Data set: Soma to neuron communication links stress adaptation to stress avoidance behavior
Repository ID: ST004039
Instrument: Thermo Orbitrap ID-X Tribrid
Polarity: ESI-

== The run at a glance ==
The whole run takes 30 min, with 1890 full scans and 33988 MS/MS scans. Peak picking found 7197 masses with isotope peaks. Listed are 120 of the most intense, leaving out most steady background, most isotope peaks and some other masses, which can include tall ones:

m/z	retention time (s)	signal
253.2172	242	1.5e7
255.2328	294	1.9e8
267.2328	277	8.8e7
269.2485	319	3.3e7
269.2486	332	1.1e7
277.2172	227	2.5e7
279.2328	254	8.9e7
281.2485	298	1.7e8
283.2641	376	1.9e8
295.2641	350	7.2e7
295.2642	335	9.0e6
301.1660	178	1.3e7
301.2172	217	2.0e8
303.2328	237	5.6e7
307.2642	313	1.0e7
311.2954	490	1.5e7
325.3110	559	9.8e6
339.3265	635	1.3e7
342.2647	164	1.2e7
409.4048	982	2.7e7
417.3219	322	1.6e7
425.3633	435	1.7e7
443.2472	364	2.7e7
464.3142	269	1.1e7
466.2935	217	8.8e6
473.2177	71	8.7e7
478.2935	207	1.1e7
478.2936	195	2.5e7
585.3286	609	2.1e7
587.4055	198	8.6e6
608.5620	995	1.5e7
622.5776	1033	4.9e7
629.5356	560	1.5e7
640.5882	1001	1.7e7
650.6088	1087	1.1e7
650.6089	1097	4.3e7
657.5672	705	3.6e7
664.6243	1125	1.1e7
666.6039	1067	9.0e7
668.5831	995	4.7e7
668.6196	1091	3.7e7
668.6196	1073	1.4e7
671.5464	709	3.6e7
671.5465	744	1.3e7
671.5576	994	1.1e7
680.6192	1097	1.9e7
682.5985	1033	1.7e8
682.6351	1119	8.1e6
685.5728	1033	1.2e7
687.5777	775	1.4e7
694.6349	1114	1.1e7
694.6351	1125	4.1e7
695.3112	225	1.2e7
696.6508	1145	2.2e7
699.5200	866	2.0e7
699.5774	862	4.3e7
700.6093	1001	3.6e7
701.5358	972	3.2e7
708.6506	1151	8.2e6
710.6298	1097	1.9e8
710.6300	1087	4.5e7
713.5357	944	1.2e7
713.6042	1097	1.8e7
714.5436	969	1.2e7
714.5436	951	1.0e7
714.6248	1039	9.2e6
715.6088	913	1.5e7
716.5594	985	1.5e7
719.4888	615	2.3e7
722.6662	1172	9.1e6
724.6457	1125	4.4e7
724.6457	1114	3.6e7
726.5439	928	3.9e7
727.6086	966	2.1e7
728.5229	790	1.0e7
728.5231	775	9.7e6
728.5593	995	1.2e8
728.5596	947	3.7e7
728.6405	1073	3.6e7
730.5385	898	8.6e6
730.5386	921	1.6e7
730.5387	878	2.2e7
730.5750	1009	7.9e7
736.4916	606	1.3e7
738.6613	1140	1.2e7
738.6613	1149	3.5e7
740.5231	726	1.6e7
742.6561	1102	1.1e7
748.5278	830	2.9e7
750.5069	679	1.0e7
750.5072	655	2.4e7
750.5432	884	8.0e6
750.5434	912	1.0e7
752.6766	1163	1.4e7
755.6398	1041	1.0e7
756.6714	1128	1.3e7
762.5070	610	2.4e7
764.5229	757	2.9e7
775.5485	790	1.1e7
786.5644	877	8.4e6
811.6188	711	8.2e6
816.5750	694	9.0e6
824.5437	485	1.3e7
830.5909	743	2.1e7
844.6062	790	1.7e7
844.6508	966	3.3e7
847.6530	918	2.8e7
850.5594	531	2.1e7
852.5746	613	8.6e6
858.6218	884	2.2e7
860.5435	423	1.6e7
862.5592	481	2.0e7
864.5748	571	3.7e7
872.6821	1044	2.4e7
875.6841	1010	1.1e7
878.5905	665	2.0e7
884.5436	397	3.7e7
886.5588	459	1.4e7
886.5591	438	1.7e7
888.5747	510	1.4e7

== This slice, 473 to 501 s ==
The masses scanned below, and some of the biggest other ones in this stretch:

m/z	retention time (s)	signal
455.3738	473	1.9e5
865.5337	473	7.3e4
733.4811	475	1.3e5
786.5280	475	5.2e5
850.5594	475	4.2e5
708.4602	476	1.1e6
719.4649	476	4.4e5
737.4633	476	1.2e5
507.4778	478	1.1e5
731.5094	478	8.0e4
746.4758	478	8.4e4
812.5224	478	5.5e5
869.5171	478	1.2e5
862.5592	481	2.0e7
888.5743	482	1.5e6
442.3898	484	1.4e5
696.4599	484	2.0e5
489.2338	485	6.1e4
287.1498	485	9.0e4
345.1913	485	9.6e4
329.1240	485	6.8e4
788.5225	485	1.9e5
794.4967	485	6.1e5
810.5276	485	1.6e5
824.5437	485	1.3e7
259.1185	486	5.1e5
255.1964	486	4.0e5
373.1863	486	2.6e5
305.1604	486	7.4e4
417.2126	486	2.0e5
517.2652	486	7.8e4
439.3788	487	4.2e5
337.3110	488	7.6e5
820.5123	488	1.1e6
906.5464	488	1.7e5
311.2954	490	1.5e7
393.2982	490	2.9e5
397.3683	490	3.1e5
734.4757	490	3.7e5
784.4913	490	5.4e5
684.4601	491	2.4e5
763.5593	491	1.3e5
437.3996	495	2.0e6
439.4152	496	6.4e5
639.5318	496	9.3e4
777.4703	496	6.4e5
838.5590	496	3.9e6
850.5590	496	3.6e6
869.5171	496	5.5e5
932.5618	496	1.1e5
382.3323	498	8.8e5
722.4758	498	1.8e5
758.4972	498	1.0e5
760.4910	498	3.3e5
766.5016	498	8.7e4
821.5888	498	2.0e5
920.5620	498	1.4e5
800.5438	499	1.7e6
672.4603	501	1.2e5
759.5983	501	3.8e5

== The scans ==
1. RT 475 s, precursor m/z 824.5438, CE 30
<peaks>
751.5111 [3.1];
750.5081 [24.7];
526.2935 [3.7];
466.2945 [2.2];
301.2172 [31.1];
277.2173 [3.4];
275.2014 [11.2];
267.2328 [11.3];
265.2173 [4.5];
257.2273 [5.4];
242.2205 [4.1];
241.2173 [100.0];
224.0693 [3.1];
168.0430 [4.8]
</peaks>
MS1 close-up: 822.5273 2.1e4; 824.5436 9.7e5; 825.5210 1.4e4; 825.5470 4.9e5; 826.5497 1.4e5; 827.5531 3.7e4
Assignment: Fragments are those of a phosphatidylcholine. Mass fits PC 35:5, C43H76NO8P, as [M+CH3COO]-.
Assigned peaks: 750.5081 C42H73NO8P-; 301.2172 C20H29O2-; 275.2014 C18H27O2-; 267.2328 C17H31O2-; 265.2173 C17H29O2-; 257.2273 C19H29-; 241.2173 C15H29O2-; 168.0430 C4H11NO4P-

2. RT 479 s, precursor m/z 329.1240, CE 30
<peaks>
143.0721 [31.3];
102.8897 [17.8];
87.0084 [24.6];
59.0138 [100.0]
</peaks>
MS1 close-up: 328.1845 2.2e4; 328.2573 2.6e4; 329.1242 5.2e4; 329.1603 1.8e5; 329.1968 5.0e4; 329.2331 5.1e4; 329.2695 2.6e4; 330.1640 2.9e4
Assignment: Best ion formula, uncertain: C15H21O8-. This scan alone may not settle the call. Confidence 0.85. The spectrum may be mixed.
Assigned peaks: 143.0721 C7H11O3-; 87.0084 C3H3O3-; 59.0138 C2H3O2-

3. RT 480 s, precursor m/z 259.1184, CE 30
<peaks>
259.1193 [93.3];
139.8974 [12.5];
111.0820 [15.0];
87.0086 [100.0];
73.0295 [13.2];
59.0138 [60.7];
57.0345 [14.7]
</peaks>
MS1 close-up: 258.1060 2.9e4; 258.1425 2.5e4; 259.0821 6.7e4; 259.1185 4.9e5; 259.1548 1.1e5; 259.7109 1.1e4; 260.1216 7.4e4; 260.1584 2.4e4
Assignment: Ion formula C12H19O6-; adduct and structure open. Confidence 1.00.
Assigned peaks: 259.1193 precursor; 111.0820 C7H11O-; 87.0086 C3H3O3-; 73.0295 C3H5O2-; 59.0138 C2H3O2-; 57.0345 C3H5O-

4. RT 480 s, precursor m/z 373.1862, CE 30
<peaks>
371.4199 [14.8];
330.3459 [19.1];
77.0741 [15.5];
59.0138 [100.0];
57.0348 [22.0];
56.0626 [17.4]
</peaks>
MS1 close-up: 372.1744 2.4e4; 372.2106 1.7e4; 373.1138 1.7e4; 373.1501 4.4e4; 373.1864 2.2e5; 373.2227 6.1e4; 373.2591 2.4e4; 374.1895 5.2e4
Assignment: Best ion formula, uncertain: C18H29O8-. Confidence 0.72.
Assigned peaks: 59.0138 C2H3O2-; 57.0348 C3H5O-

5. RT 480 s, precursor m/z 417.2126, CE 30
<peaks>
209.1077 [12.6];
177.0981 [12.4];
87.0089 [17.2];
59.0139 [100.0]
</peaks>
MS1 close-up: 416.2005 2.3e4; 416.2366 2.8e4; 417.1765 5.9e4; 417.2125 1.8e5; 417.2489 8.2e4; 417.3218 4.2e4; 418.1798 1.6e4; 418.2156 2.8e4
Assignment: Best ion formula, uncertain: C20H33O9-. Confidence 0.68. The spectrum may be mixed.
Assigned peaks: 87.0089 C3H3O3-; 59.0139 C2H3O2-

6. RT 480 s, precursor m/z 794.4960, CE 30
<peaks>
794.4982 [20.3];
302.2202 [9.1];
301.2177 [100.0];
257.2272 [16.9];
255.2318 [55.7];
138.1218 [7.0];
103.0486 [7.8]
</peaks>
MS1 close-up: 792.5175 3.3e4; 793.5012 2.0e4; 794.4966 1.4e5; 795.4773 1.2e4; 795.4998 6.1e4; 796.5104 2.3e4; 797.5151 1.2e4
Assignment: Best ion formula, uncertain: C43H73NO10P-. Confidence 0.83.
Assigned peaks: 794.4982 precursor; 301.2177 C20H29O2-; 257.2272 C19H29-

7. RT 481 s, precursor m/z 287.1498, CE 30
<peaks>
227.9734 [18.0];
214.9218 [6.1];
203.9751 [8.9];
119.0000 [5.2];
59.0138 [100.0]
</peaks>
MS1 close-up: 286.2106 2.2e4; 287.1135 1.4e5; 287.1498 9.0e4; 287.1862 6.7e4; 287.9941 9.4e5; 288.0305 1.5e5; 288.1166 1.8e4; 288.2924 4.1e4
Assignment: Best ion formula, uncertain: C14H23O6-. Confidence 0.57. The spectrum may be mixed.
Assigned peaks: 59.0138 C2H3O2-

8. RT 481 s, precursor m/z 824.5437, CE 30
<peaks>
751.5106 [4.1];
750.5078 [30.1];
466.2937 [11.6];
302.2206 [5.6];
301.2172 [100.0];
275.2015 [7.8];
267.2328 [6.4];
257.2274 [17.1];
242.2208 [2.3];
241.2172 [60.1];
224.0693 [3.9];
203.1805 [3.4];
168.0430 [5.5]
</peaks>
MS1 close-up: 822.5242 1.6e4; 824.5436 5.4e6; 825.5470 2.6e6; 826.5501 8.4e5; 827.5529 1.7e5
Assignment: Lipid: PC 15:0_20:5 (C43H76NO8P, [M+CH3COO]-).
Assigned peaks: 750.5078 C42H73NO8P-; 466.2937 C22H45NO7P-; 301.2172 C20H29O2-; 275.2015 C18H27O2-; 267.2328 C17H31O2-; 257.2274 C19H29-; 241.2172 C15H29O2-; 168.0430 C4H11NO4P-

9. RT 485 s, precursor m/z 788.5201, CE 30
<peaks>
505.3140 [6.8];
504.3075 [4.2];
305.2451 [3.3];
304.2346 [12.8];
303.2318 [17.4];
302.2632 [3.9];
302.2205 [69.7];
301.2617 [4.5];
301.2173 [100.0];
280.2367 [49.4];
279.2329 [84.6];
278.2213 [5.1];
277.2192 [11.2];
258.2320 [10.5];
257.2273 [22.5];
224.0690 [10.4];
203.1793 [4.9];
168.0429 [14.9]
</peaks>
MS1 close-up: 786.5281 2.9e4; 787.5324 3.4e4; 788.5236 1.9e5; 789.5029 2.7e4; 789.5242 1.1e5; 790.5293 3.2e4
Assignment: C45H75NO8P-; most likely C45H76NO8P as [M-H]-. No structure assigned. Confidence 0.97. Likely class: Glycerophospholipids.
Assigned peaks: 301.2173 C20H29O2-; 279.2329 C18H31O2-; 257.2273 C19H29-; 224.0690 C7H15NO5P-; 168.0429 C4H11NO4P-

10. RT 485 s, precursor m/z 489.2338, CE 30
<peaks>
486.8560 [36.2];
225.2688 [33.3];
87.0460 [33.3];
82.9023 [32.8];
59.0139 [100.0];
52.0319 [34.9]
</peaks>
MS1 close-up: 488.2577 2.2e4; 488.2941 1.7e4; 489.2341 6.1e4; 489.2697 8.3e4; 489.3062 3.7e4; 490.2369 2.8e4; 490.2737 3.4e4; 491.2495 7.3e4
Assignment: Ion formula C23H37O11-; adduct and structure open. This scan alone may not settle the call. Confidence 0.95. The spectrum may be mixed.
Assigned peaks: 87.0460 C4H7O2-; 59.0139 C2H3O2-

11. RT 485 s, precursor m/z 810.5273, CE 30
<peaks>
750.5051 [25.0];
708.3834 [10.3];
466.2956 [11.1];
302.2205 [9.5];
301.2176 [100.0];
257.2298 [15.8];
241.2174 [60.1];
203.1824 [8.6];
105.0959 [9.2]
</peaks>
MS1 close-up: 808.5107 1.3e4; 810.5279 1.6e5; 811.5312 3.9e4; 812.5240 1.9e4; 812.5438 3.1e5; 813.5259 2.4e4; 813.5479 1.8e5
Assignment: Fragments are those of a phosphatidylcholine. Mass fits PC 15:0_20:5, C43H76NO8P, as [M+HCOO]-.
Assigned peaks: 301.2176 C20H29O2-; 241.2174 C15H29O2-

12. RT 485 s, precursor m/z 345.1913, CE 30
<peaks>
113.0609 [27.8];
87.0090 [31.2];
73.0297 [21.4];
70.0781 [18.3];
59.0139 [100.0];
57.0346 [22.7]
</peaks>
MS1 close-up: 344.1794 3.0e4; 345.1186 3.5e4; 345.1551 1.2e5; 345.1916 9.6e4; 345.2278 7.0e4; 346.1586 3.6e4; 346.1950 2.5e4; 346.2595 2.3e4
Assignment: Ion formula C17H29O7-; adduct and structure open. Confidence 0.98.
Assigned peaks: 113.0609 C6H9O2-; 87.0090 C3H3O3-; 73.0297 C3H5O2-; 59.0139 C2H3O2-; 57.0346 C3H5O-

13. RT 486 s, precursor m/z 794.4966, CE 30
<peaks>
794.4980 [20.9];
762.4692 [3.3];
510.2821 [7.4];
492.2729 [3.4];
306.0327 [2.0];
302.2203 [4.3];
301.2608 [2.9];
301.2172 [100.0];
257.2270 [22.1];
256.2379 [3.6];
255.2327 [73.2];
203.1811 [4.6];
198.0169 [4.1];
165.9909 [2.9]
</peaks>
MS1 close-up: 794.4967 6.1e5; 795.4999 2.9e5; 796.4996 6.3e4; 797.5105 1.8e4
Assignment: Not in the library, but it fragments like PE 36:5 offset by +58.0055 = +C2H2O2. (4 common, 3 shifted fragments) So [M-H]- of C43H74NO10P.
Assigned peaks: 794.4980 precursor; 510.2821 C23H45NO9P-; 301.2172 C20H29O2-; 257.2270 C19H29-; 255.2327 C16H31O2-; 203.1811 C15H23-; 198.0169 C4H9NO6P-

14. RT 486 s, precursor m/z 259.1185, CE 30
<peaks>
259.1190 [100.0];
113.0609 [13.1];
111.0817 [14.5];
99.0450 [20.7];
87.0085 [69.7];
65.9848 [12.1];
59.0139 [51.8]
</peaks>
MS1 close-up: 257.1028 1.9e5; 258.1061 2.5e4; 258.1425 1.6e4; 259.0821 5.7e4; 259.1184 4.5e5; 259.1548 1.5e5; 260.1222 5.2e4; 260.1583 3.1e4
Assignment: Ion formula C12H19O6-; adduct and structure open. Confidence 1.00.
Assigned peaks: 259.1190 precursor; 113.0609 C6H9O2-; 111.0817 C7H11O-; 99.0450 C5H7O2-; 87.0085 C3H3O3-; 59.0139 C2H3O2-

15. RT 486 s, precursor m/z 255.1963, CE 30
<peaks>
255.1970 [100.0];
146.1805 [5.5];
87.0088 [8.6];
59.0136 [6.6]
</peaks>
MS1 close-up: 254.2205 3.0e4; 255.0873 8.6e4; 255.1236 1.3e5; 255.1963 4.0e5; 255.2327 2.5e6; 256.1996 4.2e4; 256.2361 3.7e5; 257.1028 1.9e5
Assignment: Ion formula C15H27O3-; adduct and structure open. Confidence 0.98.
Assigned peaks: 255.1970 precursor; 87.0088 C3H3O3-; 59.0136 C2H3O2-

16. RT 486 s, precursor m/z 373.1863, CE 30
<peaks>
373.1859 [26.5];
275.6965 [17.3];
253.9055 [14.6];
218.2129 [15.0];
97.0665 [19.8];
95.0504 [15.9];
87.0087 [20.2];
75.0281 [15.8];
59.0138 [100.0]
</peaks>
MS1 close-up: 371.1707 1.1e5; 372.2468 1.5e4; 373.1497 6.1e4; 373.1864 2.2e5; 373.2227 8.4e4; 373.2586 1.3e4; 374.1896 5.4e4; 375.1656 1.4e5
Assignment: Ion formula C18H29O8-; adduct and structure open. Confidence 0.98.
Assigned peaks: 373.1859 precursor; 97.0665 C6H9O-; 95.0504 C6H7O-; 87.0087 C3H3O3-; 59.0138 C2H3O2-

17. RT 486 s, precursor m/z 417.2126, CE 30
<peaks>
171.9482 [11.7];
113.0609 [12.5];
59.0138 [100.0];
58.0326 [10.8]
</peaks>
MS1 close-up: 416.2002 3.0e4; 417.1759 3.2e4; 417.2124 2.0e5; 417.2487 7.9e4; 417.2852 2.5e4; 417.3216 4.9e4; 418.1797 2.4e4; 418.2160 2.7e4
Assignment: Ion formula C20H33O9-; adduct and structure open. This scan alone may not settle the call. Confidence 0.94.
Assigned peaks: 113.0609 C6H9O2-; 59.0138 C2H3O2-

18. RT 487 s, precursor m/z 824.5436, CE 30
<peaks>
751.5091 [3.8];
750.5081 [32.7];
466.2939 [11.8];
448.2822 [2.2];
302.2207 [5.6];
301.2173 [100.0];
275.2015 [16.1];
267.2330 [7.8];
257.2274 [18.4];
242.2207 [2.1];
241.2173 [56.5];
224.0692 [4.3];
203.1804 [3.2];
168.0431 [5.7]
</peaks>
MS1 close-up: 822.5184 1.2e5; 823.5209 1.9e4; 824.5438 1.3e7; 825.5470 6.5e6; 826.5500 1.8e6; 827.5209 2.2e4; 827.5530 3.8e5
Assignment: The fragments point to phosphatidylcholine: PC 15:0_20:5, C43H76NO8P, [M+CH3COO]-.
Assigned peaks: 750.5081 C42H73NO8P-; 466.2939 C22H45NO7P-; 301.2173 C20H29O2-; 275.2015 C18H27O2-; 267.2330 C17H31O2-; 257.2274 C19H29-; 241.2173 C15H29O2-; 224.0692 C7H15NO5P-; 168.0431 C4H11NO4P-

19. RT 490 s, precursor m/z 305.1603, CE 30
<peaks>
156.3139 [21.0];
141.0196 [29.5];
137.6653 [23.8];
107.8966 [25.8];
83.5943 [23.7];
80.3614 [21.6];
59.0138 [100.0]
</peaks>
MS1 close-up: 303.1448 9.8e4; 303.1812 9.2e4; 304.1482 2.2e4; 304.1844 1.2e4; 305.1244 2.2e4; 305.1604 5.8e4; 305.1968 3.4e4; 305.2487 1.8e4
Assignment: Best ion formula, uncertain: C14H25O7-. Confidence 0.85. The spectrum may be mixed.
Assigned peaks: 141.0196 C6H5O4-; 59.0138 C2H3O2-

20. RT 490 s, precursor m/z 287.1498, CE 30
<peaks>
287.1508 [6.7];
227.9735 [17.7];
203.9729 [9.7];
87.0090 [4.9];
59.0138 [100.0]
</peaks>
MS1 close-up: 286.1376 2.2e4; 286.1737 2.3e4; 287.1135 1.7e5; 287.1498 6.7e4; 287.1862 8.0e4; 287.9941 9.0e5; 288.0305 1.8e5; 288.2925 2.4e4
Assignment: Best ion formula, uncertain: C14H23O6-. Confidence 0.57. The spectrum may be mixed.
Assigned peaks: 287.1508 precursor; 87.0090 C3H3O3-; 59.0138 C2H3O2-

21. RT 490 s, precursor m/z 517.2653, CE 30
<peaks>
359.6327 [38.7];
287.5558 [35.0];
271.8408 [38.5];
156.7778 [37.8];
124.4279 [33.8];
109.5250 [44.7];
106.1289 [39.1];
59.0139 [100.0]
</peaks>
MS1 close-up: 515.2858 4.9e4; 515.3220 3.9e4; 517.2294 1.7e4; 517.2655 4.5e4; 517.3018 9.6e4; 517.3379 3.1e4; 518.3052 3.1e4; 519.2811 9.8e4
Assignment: Best ion formula, uncertain: C25H41O11-. Another ion of the same compound would help confirm this. Much of the strong signal is not assigned to this ion. The spectrum may be mixed.

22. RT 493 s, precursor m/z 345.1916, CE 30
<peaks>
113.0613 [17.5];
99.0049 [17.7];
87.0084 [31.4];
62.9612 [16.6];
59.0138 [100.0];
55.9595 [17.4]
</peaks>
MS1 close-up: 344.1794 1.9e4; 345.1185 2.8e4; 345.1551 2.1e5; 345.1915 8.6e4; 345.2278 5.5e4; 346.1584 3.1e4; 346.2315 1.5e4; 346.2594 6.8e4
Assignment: Ion formula C17H29O7-; adduct and structure open. Confidence 0.97.
Assigned peaks: 113.0613 C6H9O2-; 87.0084 C3H3O3-; 59.0138 C2H3O2-

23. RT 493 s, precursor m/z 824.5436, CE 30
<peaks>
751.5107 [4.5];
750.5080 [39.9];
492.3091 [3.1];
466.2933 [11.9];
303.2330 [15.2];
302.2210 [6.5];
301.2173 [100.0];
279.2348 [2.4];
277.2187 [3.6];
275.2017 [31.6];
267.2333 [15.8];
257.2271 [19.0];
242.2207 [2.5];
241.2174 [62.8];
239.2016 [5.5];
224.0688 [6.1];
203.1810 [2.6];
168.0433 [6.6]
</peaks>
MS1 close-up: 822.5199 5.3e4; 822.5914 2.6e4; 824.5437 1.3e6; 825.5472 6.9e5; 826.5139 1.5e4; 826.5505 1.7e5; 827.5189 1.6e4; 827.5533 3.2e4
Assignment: Fragments are those of a phosphatidylcholine. Mass fits PC 15:0_20:5, C43H76NO8P, as [M+CH3COO]-.
Assigned peaks: 750.5080 C42H73NO8P-; 466.2933 C22H45NO7P-; 303.2330 C20H31O2-; 301.2173 C20H29O2-; 275.2017 C18H27O2-; 267.2333 C17H31O2-; 257.2271 C19H29-; 241.2174 C15H29O2-; 239.2016 C15H27O2-; 224.0688 C7H15NO5P-; 168.0433 C4H11NO4P-

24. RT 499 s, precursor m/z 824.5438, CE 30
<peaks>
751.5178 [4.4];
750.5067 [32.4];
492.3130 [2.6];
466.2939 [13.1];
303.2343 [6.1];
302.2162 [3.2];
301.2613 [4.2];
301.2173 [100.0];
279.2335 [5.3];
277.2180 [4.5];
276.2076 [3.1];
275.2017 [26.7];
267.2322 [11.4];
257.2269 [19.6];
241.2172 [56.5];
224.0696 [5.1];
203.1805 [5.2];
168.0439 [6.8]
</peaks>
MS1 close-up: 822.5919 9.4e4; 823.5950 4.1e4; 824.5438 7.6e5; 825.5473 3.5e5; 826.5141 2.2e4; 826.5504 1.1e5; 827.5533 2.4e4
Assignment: Level 3: PC 15:0_20:5 | C43H76NO8P | [M+CH3COO]-.
Assigned peaks: 750.5067 C42H73NO8P-; 466.2939 C22H45NO7P-; 301.2173 C20H29O2-; 279.2335 C18H31O2-; 277.2180 C18H29O2-; 275.2017 C18H27O2-; 267.2322 C17H31O2-; 257.2269 C19H29-; 241.2172 C15H29O2-; 224.0696 C7H15NO5P-; 203.1805 C15H23-; 168.0439 C4H11NO4P-

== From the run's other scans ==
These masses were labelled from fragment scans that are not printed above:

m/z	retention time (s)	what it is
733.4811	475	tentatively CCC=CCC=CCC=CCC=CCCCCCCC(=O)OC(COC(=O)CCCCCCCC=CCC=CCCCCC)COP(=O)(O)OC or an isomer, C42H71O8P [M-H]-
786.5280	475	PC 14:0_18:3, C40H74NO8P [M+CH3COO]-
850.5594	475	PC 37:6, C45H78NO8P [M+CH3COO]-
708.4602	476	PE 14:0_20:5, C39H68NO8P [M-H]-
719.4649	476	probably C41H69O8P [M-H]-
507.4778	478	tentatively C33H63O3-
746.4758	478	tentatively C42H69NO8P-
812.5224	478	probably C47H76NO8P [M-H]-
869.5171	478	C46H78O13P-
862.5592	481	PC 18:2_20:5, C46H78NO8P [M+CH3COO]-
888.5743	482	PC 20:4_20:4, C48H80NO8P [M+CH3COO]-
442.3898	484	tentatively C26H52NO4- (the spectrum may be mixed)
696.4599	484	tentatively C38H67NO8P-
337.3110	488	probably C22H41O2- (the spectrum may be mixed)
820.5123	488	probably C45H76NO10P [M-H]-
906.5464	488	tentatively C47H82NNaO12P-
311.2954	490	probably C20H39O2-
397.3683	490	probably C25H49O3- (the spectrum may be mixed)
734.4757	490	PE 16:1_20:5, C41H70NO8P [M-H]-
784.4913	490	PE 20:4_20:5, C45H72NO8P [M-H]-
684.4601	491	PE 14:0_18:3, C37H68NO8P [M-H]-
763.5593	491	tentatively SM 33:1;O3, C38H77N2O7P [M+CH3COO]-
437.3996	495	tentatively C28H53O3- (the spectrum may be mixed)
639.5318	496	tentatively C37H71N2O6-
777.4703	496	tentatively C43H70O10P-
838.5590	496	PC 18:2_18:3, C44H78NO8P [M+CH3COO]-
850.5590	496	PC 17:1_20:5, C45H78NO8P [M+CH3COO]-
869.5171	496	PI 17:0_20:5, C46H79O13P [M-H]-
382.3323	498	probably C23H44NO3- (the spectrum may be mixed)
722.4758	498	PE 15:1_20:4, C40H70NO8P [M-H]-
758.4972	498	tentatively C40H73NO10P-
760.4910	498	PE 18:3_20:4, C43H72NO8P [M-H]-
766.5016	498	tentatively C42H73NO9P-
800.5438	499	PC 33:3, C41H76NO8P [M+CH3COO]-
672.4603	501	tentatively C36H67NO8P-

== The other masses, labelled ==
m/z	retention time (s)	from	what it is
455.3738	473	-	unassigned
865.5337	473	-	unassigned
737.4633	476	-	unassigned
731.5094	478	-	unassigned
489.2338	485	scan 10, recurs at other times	probably C23H37O11- (the spectrum may be mixed) (perhaps background, or a peak's tail)
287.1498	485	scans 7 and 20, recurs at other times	tentatively C14H23O6- (the spectrum may be mixed) (perhaps background, or a peak's tail)
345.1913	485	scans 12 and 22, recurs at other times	C17H29O7- (perhaps background, or a peak's tail)
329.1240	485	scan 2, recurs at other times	tentatively C15H21O8- (the spectrum may be mixed) (perhaps background, or a peak's tail)
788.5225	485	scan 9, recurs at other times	probably C45H76NO8P [M-H]- (perhaps background, or a peak's tail)
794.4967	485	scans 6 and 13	probably C43H74NO10P [M-H]-
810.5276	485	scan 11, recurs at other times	PC 15:0_20:5, C43H76NO8P [M+HCOO]- (perhaps background, or a peak's tail)
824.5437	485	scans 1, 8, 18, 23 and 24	PC 35:5, C43H76NO8P [M+CH3COO]-
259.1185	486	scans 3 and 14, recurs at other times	C12H19O6- (perhaps background, or a peak's tail)
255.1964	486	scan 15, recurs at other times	C15H27O3- (perhaps background, or a peak's tail)
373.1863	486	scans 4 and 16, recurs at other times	tentatively C18H29O8- (perhaps background, or a peak's tail)
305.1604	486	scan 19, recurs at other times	tentatively C14H25O7- (the spectrum may be mixed) (perhaps background, or a peak's tail)
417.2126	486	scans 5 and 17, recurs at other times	tentatively C20H33O9- (the spectrum may be mixed) (perhaps background, or a peak's tail)
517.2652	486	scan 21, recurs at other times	tentatively C25H41O11- (the spectrum may be mixed) (perhaps background, or a peak's tail)
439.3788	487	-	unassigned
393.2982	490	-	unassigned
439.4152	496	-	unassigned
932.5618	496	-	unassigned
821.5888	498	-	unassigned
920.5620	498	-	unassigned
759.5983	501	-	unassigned